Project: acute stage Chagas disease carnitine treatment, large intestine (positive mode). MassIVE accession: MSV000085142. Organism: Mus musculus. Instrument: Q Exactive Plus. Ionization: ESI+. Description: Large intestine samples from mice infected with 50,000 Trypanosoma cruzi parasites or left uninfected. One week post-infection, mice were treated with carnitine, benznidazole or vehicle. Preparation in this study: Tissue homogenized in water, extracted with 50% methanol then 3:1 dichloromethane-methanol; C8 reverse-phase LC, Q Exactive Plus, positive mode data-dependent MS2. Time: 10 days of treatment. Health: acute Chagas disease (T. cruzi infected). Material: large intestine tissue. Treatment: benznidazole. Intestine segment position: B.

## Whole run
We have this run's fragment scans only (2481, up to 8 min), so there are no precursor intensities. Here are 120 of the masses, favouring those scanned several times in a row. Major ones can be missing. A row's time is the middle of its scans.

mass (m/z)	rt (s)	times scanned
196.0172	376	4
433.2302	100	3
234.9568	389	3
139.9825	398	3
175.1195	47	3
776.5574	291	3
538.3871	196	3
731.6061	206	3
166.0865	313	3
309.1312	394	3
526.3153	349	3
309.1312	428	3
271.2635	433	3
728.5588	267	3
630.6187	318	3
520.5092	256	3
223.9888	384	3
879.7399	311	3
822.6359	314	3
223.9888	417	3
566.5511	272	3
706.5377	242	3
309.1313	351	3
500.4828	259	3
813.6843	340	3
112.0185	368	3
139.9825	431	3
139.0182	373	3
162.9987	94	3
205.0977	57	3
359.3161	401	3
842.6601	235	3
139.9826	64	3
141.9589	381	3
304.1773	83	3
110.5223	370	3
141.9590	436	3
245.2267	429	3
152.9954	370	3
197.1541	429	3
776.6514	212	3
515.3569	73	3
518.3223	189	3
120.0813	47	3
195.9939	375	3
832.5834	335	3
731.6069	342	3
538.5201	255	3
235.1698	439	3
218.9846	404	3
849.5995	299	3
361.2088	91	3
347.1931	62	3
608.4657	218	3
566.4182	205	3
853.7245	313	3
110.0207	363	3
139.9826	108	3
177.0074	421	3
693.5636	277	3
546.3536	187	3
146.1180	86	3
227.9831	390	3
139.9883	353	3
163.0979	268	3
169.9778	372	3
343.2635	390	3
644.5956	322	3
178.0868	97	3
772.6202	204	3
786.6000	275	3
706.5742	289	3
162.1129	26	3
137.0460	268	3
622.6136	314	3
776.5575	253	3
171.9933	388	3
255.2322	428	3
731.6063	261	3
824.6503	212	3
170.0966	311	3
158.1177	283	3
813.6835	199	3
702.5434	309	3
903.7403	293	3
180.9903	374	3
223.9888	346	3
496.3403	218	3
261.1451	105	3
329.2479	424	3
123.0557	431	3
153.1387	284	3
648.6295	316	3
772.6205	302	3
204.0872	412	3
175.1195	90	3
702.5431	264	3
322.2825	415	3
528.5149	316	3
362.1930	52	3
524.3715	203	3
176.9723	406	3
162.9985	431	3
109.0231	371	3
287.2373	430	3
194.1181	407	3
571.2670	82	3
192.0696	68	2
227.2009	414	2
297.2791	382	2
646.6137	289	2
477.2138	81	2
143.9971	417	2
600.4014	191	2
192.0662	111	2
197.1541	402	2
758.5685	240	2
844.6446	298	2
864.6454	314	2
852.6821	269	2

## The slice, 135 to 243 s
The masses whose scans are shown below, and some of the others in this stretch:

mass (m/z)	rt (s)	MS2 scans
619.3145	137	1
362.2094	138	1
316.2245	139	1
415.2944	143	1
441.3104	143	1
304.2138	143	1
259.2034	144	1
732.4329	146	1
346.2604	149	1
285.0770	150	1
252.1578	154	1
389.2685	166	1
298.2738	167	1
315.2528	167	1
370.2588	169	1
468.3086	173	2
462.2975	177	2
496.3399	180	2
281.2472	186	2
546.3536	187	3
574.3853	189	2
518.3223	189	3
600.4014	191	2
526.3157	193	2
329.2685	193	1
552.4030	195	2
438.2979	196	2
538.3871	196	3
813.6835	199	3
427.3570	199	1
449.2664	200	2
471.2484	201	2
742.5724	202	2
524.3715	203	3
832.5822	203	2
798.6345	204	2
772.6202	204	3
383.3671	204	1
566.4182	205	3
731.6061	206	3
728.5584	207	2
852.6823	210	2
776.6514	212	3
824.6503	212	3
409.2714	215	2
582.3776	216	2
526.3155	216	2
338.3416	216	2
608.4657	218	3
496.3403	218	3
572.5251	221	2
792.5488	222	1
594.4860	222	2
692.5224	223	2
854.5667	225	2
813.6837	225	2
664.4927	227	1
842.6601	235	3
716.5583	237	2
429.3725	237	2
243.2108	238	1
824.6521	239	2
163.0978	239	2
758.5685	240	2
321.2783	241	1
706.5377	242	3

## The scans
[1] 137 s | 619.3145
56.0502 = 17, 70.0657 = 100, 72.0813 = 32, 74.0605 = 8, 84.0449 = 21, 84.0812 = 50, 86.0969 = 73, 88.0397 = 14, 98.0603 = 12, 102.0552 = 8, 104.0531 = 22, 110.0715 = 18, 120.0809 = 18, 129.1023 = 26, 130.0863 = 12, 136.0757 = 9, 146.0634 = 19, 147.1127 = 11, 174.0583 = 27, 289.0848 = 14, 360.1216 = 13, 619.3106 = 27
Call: Likely formula C26H46N6O9S ([M+H]+, ion C26H47N6O9S+). Class: Polypeptides.
Possible structures for C26H46N6O9S [M+H]+ (probability):
- CCC(C)C(NC(=O)C(C)NC(=O)C(CC(=O)O)NC(=O)C(CCSC)NC(C)=O)C(=O)NC(CCCCN)C(=O)O (in silico), p=0.15
- none of these, p=0.85
Peak formulas, by exact mass:
- 56.0502 C3H6N+
- 70.0657 C4H8N+
- 72.0813 C4H10N+
- 74.0605 C3H8NO+
- 84.0449 C4H6NO+
- 84.0812 C5H10N+
- 86.0969 C5H12N+
- 88.0397 C3H6NO2+
- 98.0603 C5H8NO+
- 102.0552 C4H8NO2+
- 104.0531 C4H10NS+
- 110.0715 C5H8N3+
- 120.0809 C8H10N+
- 129.1023 C6H13N2O+
- 130.0863 C6H12NO2+
- 136.0757 C8H10NO+
- 146.0634 C6H12NOS+
- 147.1127 C6H15N2O2+
- 174.0583 C7H12NO2S+
- 619.3106 precursor

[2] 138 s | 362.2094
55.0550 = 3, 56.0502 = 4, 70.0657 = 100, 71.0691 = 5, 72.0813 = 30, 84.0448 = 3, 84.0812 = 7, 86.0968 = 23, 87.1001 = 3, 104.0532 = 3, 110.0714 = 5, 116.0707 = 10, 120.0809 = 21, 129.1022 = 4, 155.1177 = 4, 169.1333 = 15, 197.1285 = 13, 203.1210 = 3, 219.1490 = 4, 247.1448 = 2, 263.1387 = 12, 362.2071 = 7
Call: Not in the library, but it fragments like H-Pro-Val-OH (CC(C)C(NC(=O)C1CCCN1)C(=O)O) offset by +147.0684 = +C9H9NO. So [M+H]+ of C19H27N3O4. The scaffold is a hypothesis.
Peak formulas, by exact mass:
- 55.0550 C4H7+
- 70.0657 C4H8N+
- 72.0813 C4H10N+
- 84.0448 C4H6NO+
- 84.0812 C5H10N+
- 86.0968 C5H12N+
- 110.0714 C5H8N3+
- 116.0707 C5H10NO2+
- 129.1022 C6H13N2O+
- 169.1333 C9H17N2O+ (C10H11NO3 lost)
- 219.1490 C13H19N2O+ (C6H9NO3 lost)
- 263.1387 C14H19N2O3+ (C5H9NO lost)
- 362.2071 precursor

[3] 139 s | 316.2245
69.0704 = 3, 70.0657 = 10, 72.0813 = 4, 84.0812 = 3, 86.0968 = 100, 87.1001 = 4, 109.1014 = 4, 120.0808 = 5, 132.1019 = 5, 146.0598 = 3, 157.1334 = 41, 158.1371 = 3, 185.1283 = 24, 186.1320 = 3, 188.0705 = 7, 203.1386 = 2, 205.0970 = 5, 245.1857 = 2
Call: Likely formula C15H29N3O4 ([M+H]+, ion C15H30N3O4+).
Possible structures for C15H29N3O4 [M+H]+ (probability):
- Ala-Ile-Ile, CCC(C)C(NC(=O)C(NC(=O)C(C)N)C(C)CC)C(=O)O, p=0.08
- Ala-Ile-Leu, CCC(C)C(NC(=O)C(C)N)C(=O)NC(CC(C)C)C(=O)O, p=0.06
- Ala-Leu-Ile, CCC(C)C(NC(=O)C(CC(C)C)NC(=O)C(C)N)C(=O)O, p=0.05
- Ala-Leu-Leu, CC(C)CC(NC(=O)C(CC(C)C)NC(=O)C(C)N)C(=O)O, p=0.03
- none of these, p=0.78
Peak formulas, by exact mass:
- 70.0657 C4H8N+
- 86.0968 C5H12N+
- 120.0808 C8H10N+
- 132.1019 C6H14NO2+ (C9H16N2O2 lost)
- 157.1334 C8H17N2O+ (C7H13NO3 lost)
- 185.1283 C9H17N2O2+ (C6H13NO2 lost)

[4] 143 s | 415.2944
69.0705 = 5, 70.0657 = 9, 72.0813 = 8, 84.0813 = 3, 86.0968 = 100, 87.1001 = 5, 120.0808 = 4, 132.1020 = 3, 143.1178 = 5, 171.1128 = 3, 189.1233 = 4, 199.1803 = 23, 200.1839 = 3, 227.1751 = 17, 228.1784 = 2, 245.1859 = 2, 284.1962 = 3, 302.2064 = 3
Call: Likely formula C20H38N4O5 ([M+H]+, ion C20H39N4O5+). Class: Polypeptides.
Peak formulas, by exact mass:
- 69.0705 C5H9+
- 70.0657 C4H8N+
- 72.0813 C4H10N+
- 86.0968 C5H12N+
- 120.0808 C8H10N+
- 143.1178 C7H15N2O+
- 199.1803 C11H23N2O+
- 227.1751 C12H23N2O2+ (C8H16N2O3 lost)

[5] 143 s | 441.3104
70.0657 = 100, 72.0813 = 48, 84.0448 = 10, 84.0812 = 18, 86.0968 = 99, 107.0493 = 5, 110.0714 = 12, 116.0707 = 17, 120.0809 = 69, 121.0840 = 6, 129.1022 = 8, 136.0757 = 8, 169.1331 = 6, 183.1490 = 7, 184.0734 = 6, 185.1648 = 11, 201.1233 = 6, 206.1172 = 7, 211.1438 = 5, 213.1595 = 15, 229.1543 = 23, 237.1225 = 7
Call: Likely formula C22H40N4O5 ([M+H]+, ion C22H41N4O5+).
Peak formulas, by exact mass:
- 70.0657 C4H8N+
- 72.0813 C4H10N+
- 84.0448 C4H6NO+
- 84.0812 C5H10N+
- 86.0968 C5H12N+
- 107.0493 C7H7O+
- 110.0714 C5H8N3+
- 116.0707 C5H10NO2+
- 120.0809 C8H10N+
- 129.1022 C6H13N2O+
- 136.0757 C8H10NO+
- 169.1331 C9H17N2O+
- 183.1490 C10H19N2O+
- 185.1648 C10H21N2O+
- 201.1233 C9H17N2O3+
- 206.1172 C12H16NO2+
- 211.1438 C11H19N2O2+
- 213.1595 C11H21N2O2+
- 229.1543 C11H21N2O3+

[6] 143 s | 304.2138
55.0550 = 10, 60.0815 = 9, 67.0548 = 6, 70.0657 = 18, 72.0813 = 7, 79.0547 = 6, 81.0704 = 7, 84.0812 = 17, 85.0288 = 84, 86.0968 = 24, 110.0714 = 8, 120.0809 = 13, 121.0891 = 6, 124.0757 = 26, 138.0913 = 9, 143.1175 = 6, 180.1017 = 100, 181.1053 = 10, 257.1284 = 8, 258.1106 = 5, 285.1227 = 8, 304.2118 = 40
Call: [M+H]+ of CAR 8:0;O, C15H29NO5 (rule-based lipid annotation). The places of the oxygens and of any double bond are not determined.
Peak formulas, by exact mass:
- 55.0550 C4H7+
- 60.0815 C3H10N+
- 67.0548 C5H7+
- 70.0657 C4H8N+
- 72.0813 C4H10N+
- 79.0547 C6H7+
- 81.0704 C6H9+
- 84.0812 C5H10N+
- 85.0288 C4H5O2+
- 86.0968 C5H12N+
- 120.0809 C8H10N+
- 124.0757 C7H10NO+
- 138.0913 C8H12NO+
- 304.2118 precursor

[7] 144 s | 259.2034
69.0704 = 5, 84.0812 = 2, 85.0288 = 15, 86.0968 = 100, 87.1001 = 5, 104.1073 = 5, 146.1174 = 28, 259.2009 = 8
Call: Likely formula C13H26N2O3 ([M+H]+, ion C13H27N2O3+). Class: Carboxylic acids and derivatives.
Peak formulas, by exact mass:
- 69.0704 C5H9+ (C8H18N2O3 lost)
- 85.0288 C4H5O2+ (C9H22N2O lost)
- 86.0968 C5H12N+ (C8H15NO3 lost)
- 104.1073 C5H14NO+ (C8H13NO2 lost)
- 146.1174 C7H16NO2+ (C6H11NO lost)
- 259.2009 precursor

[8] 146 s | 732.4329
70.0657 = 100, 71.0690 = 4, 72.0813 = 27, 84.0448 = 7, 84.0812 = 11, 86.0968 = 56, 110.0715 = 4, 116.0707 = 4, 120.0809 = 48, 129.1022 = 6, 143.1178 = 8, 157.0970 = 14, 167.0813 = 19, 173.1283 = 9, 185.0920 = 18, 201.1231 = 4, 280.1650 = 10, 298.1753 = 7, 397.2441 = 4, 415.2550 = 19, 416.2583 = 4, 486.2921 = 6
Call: Likely formula C36H57N7O9 ([M+H]+, ion C36H58N7O9+).
Peak formulas, by exact mass:
- 70.0657 C4H8N+
- 72.0813 C4H10N+
- 84.0448 C4H6NO+
- 84.0812 C5H10N+
- 86.0968 C5H12N+
- 110.0715 C5H8N3+
- 116.0707 C5H10NO2+
- 120.0809 C8H10N+
- 129.1022 C6H13N2O+
- 143.1178 C7H15N2O+
- 157.0970 C7H13N2O2+
- 167.0813 C8H11N2O2+
- 173.1283 C8H17N2O2+
- 185.0920 C8H13N2O3+
- 415.2550 C19H35N4O6+
- 486.2921 C22H40N5O7+

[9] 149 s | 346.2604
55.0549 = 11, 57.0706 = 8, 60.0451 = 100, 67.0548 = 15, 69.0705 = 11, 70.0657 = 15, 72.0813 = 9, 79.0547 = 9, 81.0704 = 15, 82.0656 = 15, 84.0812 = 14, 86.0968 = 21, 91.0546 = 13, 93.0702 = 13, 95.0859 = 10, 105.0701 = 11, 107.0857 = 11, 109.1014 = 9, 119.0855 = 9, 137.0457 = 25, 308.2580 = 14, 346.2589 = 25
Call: Low-mass fragments fit 119.0855 C9H11+, 109.1014 C8H13+, 107.0857 C8H11+, 105.0701 C8H9+, 95.0859 C7H11+, 93.0702 C7H9+, 91.0546 C7H7+, 86.0968 C5H12N+, 84.0812 C5H10N+, 82.0656 C5H8N+, 81.0704 C6H9+, 79.0547 C6H7+, 72.0813 C4H10N+, 70.0657 C4H8N+, 69.0705 C5H9+, 67.0548 C5H7+, 60.0451 C2H6NO+, 57.0706 C4H9+, 55.0549 C4H7+. Formula candidates: C18H36NO5+ 0.15.

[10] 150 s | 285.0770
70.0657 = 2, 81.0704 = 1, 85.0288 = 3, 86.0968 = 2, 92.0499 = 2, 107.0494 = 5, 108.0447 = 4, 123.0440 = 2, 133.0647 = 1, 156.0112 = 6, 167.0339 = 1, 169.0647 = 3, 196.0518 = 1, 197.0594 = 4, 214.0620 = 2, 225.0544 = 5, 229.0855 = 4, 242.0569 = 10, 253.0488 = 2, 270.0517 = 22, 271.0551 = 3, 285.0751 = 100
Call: Likely formula C16H12O5 ([M+H]+, ion C16H13O5+). Class: Isoflavonoids.
Possible structures for C16H12O5 [M+H]+ (probability):
- Glycitein, COc1cc2c(=O)c(-c3ccc(O)cc3)coc2cc1O, p=0.06
- Prunetin, COc1cc(O)c2c(=O)c(-c3ccc(O)cc3)coc2c1, p=0.06
- none of these, p=0.88
Peak formulas, by exact mass:
- 85.0288 C4H5O2+
- 107.0494 C7H7O+ (C9H6O4 lost)
- 123.0440 C7H7O2+ (C9H6O3 lost)
- 133.0647 C9H9O+ (C7H4O4 lost)
- 167.0339 C8H7O4+ (C8H6O lost)
- 169.0647 C12H9O+ (C4H4O4 lost)
- 197.0594 C13H9O2+ (C3H4O3 lost)
- 225.0544 C14H9O3+ (C2H4O2 lost)
- 229.0855 C14H13O3+ (C2O2 lost)
- 242.0569 C14H10O4+•
- 270.0517 C15H10O5+•
- 285.0751 precursor

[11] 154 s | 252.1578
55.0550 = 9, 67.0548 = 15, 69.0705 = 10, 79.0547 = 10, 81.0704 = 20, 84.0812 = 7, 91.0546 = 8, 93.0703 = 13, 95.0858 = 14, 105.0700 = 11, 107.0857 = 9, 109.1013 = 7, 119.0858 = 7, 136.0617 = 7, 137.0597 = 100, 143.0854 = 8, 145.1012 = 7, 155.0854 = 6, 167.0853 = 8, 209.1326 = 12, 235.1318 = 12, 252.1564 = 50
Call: Composition C12H23NNaO3+; not identified further. Another ion of the same compound would help confirm this.
Peak formulas, by exact mass:
- 55.0550 C4H7+ (C8H16NNaO3 lost)
- 67.0548 C5H7+ (C7H16NNaO3 lost)
- 69.0705 C5H9+ (C7H14NNaO3 lost)
- 79.0547 C6H7+
- 81.0704 C6H9+ (C6H14NNaO3 lost)
- 84.0812 C5H10N+ (C7H13NaO3 lost)
- 91.0546 C7H7+
- 93.0703 C7H9+
- 95.0858 C7H11+ (C5H12NNaO3 lost)
- 105.0700 C8H9+
- 107.0857 C8H11+
- 109.1013 C8H13+ (C4H10NNaO3 lost)
- 119.0858 C9H11+
- 137.0597 C8H9O2+
- 143.0854 C11H11+
- 145.1012 C11H13+
- 235.1318 C12H20NaO3+ (NH3 lost)
- 252.1564 precursor

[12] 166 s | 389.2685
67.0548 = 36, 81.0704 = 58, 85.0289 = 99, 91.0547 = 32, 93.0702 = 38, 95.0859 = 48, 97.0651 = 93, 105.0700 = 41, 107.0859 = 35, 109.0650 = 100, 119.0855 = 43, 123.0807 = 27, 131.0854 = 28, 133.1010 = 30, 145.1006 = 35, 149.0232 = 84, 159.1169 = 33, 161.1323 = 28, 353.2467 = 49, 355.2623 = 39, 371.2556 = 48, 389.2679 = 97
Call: Level 4: C24H37O4+.
Peak formulas, by exact mass:
- 67.0548 C5H7+
- 81.0704 C6H9+
- 85.0289 C4H5O2+
- 91.0547 C7H7+
- 93.0702 C7H9+
- 95.0859 C7H11+
- 97.0651 C6H9O+
- 105.0700 C8H9+
- 107.0859 C8H11+
- 109.0650 C7H9O+
- 119.0855 C9H11+
- 123.0807 C8H11O+
- 131.0854 C10H11+
- 133.1010 C10H13+
- 145.1006 C11H13+
- 149.0232 C8H5O3+
- 159.1169 C12H15+
- 161.1323 C12H17+
- 353.2467 C24H33O2+ (2 H2O lost)
- 389.2679 precursor

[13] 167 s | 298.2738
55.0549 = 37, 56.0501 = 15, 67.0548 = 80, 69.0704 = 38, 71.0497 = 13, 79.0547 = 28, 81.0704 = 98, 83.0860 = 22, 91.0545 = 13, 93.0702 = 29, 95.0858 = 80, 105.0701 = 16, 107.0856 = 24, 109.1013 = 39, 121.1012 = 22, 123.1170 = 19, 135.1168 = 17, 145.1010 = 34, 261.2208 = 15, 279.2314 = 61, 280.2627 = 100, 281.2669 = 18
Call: Composition C18H36NO2+; not identified further.
Peak formulas, by exact mass:
- 55.0549 C4H7+
- 56.0501 C3H6N+
- 67.0548 C5H7+
- 69.0704 C5H9+
- 71.0497 C4H7O+
- 79.0547 C6H7+
- 81.0704 C6H9+
- 83.0860 C6H11+
- 91.0545 C7H7+
- 93.0702 C7H9+
- 95.0858 C7H11+
- 105.0701 C8H9+
- 107.0856 C8H11+
- 109.1013 C8H13+ (C10H23NO2 lost)
- 121.1012 C9H13+
- 123.1170 C9H15+ (C9H21NO2 lost)
- 135.1168 C10H15+
- 145.1010 C11H13+
- 280.2627 C18H34NO+ (H2O lost)

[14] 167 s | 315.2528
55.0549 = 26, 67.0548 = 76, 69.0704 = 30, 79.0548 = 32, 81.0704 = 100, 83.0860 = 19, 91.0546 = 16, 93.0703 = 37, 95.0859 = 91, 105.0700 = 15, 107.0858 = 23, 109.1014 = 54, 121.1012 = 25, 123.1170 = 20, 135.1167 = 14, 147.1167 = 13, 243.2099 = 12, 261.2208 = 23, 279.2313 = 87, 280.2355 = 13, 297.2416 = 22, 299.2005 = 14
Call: Likely formula C18H34O4 ([M+H]+, ion C18H35O4+). Class: Fatty Acyls.
Peak formulas, by exact mass:
- 55.0549 C4H7+
- 67.0548 C5H7+
- 69.0704 C5H9+
- 79.0548 C6H7+
- 81.0704 C6H9+
- 83.0860 C6H11+
- 91.0546 C7H7+
- 93.0703 C7H9+
- 95.0859 C7H11+
- 105.0700 C8H9+
- 107.0858 C8H11+
- 109.1014 C8H13+
- 121.1012 C9H13+
- 123.1170 C9H15+ (C9H20O4 lost)
- 135.1167 C10H15+
- 147.1167 C11H15+
- 261.2208 C18H29O+ (3 H2O lost)
- 279.2313 C18H31O2+ (2 H2O lost)
- 297.2416 C18H33O3+ (H2O lost)

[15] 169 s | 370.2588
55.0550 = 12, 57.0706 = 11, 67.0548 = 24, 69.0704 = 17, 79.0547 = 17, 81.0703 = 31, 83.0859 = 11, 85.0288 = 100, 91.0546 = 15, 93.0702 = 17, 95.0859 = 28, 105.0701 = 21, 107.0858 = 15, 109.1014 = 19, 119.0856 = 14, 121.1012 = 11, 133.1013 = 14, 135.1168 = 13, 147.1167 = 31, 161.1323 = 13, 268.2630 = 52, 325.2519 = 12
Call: [M+H]+ of CAR 13:2;O, C20H35NO5 (rule-based lipid annotation).
Peak formulas, by exact mass:
- 55.0550 C4H7+
- 57.0706 C4H9+
- 67.0548 C5H7+
- 69.0704 C5H9+
- 79.0547 C6H7+
- 81.0703 C6H9+
- 83.0859 C6H11+
- 85.0288 C4H5O2+
- 91.0546 C7H7+
- 93.0702 C7H9+
- 95.0859 C7H11+
- 105.0701 C8H9+
- 107.0858 C8H11+
- 109.1014 C8H13+
- 119.0856 C9H11+
- 121.1012 C9H13+
- 133.1013 C10H13+
- 135.1168 C10H15+
- 147.1167 C11H15+
- 161.1323 C12H17+
- 268.2630 C17H34NO+ (C3H2O4 lost)

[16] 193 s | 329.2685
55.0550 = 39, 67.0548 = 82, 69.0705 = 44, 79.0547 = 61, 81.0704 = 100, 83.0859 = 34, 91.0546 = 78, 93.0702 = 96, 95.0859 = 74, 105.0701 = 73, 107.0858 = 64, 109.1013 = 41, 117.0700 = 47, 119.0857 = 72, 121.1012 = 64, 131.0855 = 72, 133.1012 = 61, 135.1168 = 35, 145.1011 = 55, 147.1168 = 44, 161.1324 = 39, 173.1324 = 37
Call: Composition C19H37O4+; not identified further.
Peak formulas, by exact mass:
- 55.0550 C4H7+
- 67.0548 C5H7+
- 69.0705 C5H9+
- 79.0547 C6H7+
- 81.0704 C6H9+
- 83.0859 C6H11+
- 91.0546 C7H7+
- 93.0702 C7H9+
- 95.0859 C7H11+
- 105.0701 C8H9+
- 107.0858 C8H11+
- 109.1013 C8H13+
- 117.0700 C9H9+
- 119.0857 C9H11+
- 121.1012 C9H13+
- 131.0855 C10H11+
- 133.1012 C10H13+
- 135.1168 C10H15+
- 145.1011 C11H13+
- 147.1168 C11H15+
- 161.1324 C12H17+
- 173.1324 C13H17+

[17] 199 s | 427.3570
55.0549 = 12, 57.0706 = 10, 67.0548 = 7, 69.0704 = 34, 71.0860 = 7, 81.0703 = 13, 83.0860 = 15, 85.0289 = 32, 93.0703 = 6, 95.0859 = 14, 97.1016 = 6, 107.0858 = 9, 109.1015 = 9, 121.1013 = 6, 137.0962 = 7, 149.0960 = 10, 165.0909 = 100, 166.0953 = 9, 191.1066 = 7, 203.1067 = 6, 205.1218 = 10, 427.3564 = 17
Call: Composition C29H47O2+; not identified further. Class: Prenol lipids.
Peak formulas, by exact mass:
- 55.0549 C4H7+
- 57.0706 C4H9+
- 67.0548 C5H7+
- 69.0704 C5H9+
- 71.0860 C5H11+
- 81.0703 C6H9+
- 83.0860 C6H11+
- 85.0289 C4H5O2+
- 93.0703 C7H9+
- 95.0859 C7H11+
- 97.1016 C7H13+
- 107.0858 C8H11+
- 109.1015 C8H13+
- 121.1013 C9H13+
- 137.0962 C9H13O+
- 149.0960 C10H13O+
- 165.0909 C10H13O2+
- 191.1066 C12H15O2+
- 203.1067 C13H15O2+
- 205.1218 C13H17O2+
- 427.3564 precursor

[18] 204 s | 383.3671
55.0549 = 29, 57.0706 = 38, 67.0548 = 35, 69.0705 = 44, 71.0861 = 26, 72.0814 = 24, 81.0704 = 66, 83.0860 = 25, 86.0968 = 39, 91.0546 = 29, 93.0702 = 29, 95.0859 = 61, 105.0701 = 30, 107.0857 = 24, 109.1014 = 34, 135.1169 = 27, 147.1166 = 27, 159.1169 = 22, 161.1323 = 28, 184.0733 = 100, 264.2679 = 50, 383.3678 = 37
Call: Low-mass fragments fit 161.1323 C12H17+, 159.1169 C12H15+, 147.1166 C11H15+, 135.1169 C10H15+, 109.1014 C8H13+, 107.0857 C8H11+, 105.0701 C8H9+, 95.0859 C7H11+, 93.0702 C7H9+, 91.0546 C7H7+, 86.0968 C5H12N+, 83.0860 C6H11+, 81.0704 C6H9+, 72.0814 C4H10N+, 71.0861 C5H11+, 69.0705 C5H9+, 67.0548 C5H7+, 57.0706 C4H9+, 55.0549 C4H7+.

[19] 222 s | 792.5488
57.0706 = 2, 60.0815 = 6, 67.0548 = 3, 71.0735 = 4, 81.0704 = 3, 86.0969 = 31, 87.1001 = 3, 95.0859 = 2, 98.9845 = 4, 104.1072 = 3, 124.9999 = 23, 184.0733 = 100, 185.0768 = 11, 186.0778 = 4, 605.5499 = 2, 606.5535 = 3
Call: Tentative composition C45H79NO8P+.
Peak formulas, by exact mass:
- 60.0815 C3H10N+
- 86.0969 C5H12N+
- 124.9999 C2H6O4P+
- 184.0733 C5H15NO4P+

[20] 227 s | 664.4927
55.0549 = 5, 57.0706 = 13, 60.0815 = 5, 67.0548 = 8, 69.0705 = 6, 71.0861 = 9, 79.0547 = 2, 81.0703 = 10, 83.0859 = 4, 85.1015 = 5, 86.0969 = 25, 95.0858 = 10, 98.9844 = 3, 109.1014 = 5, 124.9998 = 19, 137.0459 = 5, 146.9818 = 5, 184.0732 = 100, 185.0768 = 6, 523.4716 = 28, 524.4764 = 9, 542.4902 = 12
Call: Composition C35H71NO8P+; not identified further. Class: Glycerophospholipids.
Peak formulas, by exact mass:
- 55.0549 C4H7+
- 57.0706 C4H9+
- 60.0815 C3H10N+
- 67.0548 C5H7+
- 69.0705 C5H9+
- 71.0861 C5H11+
- 81.0703 C6H9+
- 83.0859 C6H11+
- 85.1015 C6H13+
- 86.0969 C5H12N+
- 95.0858 C7H11+
- 109.1014 C8H13+
- 124.9998 C2H6O4P+
- 184.0732 C5H15NO4P+
- 523.4716 C33H63O4+ (C2H8NO4P lost)

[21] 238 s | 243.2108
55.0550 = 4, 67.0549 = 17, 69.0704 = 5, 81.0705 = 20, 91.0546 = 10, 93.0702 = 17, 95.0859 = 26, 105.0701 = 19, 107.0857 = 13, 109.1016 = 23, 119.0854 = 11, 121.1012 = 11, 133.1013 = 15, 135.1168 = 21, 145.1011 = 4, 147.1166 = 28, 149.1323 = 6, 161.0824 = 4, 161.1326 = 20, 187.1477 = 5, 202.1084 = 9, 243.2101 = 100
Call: Mass differences fit C4H8 to 187.1477. Low-mass fragments fit 161.1326 C12H17+, 149.1323 C11H17+, 147.1166 C11H15+, 145.1011 C11H13+, 135.1168 C10H15+, 133.1013 C10H13+, 121.1012 C9H13+, 119.0854 C9H11+, 109.1016 C8H13+, 107.0857 C8H11+, 105.0701 C8H9+, 95.0859 C7H11+, 93.0702 C7H9+, 91.0546 C7H7+, 81.0705 C6H9+, 69.0704 C5H9+, 67.0549 C5H7+, 55.0550 C4H7+.

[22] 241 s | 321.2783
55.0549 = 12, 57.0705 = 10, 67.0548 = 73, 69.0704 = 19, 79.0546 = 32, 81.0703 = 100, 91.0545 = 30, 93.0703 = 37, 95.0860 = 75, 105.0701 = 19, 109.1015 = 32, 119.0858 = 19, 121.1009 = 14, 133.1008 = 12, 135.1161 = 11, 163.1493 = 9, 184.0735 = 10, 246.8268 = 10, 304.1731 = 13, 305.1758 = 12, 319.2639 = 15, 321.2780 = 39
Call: A weak lead: FA 21:3, C21H36O2, [M+H]+.
Peak formulas, by exact mass:
- 55.0549 C4H7+
- 57.0705 C4H9+
- 67.0548 C5H7+
- 69.0704 C5H9+
- 79.0546 C6H7+
- 81.0703 C6H9+
- 91.0545 C7H7+
- 93.0703 C7H9+
- 95.0860 C7H11+
- 105.0701 C8H9+
- 109.1015 C8H13+
- 119.0858 C9H11+
- 121.1009 C9H13+
- 133.1008 C10H13+ (C11H24O2 lost)
- 163.1493 C12H19+ (C9H18O2 lost)
- 321.2780 precursor

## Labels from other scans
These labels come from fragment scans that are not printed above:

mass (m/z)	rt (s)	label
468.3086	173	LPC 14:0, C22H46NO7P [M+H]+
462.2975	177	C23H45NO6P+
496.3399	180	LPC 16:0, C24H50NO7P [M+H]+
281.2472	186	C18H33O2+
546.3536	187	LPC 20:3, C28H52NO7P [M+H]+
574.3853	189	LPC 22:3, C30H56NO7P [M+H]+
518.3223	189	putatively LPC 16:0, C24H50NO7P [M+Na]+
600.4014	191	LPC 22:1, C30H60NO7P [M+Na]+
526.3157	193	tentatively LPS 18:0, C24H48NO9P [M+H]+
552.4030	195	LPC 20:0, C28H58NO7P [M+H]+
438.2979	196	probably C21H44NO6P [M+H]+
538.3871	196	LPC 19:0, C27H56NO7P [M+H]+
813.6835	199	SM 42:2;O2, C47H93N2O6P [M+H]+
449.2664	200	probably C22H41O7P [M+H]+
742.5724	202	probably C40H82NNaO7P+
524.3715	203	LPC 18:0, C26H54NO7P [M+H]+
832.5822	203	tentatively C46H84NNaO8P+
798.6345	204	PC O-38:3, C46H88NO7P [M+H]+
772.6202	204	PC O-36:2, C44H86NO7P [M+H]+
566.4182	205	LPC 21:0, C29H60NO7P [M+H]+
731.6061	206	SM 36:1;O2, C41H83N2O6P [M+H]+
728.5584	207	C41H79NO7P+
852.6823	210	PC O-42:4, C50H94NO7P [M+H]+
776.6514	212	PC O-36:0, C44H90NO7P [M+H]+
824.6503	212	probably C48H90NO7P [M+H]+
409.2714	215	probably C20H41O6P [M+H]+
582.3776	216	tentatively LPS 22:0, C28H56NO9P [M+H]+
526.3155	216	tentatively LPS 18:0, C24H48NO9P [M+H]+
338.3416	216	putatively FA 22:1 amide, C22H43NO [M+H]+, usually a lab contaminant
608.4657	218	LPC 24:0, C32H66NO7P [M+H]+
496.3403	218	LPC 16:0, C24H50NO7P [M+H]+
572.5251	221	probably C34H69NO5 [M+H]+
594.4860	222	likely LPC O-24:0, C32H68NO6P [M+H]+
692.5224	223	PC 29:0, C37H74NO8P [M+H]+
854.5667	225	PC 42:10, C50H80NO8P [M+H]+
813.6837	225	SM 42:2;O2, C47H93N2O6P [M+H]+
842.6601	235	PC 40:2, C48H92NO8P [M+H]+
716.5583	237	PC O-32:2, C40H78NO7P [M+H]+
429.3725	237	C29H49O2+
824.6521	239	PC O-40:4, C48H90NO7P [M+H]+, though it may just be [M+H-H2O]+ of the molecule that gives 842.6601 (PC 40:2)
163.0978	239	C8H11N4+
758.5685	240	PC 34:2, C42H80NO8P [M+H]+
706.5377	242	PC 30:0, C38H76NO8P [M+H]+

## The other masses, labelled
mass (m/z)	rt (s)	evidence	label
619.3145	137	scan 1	probably C26H46N6O9S [M+H]+
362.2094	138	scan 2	probably C19H27N3O4 [M+H]+
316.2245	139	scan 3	probably C15H29N3O4 [M+H]+
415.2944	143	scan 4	probably C20H38N4O5 [M+H]+
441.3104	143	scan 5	probably C22H40N4O5 [M+H]+
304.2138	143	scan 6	CAR 8:0;O, C15H29NO5 [M+H]+
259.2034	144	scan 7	probably C13H26N2O3 [M+H]+
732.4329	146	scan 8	probably C36H57N7O9 [M+H]+
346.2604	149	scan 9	unknown
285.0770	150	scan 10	probably C16H12O5 [M+H]+
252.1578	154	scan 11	probably C12H23NNaO3+
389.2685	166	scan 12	C24H37O4+
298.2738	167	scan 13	C18H36NO2+
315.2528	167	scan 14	probably C18H34O4 [M+H]+
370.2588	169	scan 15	CAR 13:2;O, C20H35NO5 [M+H]+
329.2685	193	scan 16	C19H37O4+
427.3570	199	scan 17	C29H47O2+
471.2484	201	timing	probably [M+Na]+ of the molecule that gives 449.2664 (C22H41O7P)
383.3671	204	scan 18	unknown
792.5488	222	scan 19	tentatively C45H79NO8P+
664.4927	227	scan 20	C35H71NO8P+
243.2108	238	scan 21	unknown
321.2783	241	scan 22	tentatively FA 21:3, C21H36O2 [M+H]+

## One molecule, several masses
- At 200 s, 2 masses probably come from one molecule, C22H41O7P: 449.2664 [M+H]+ and 471.2484 [M+Na]+.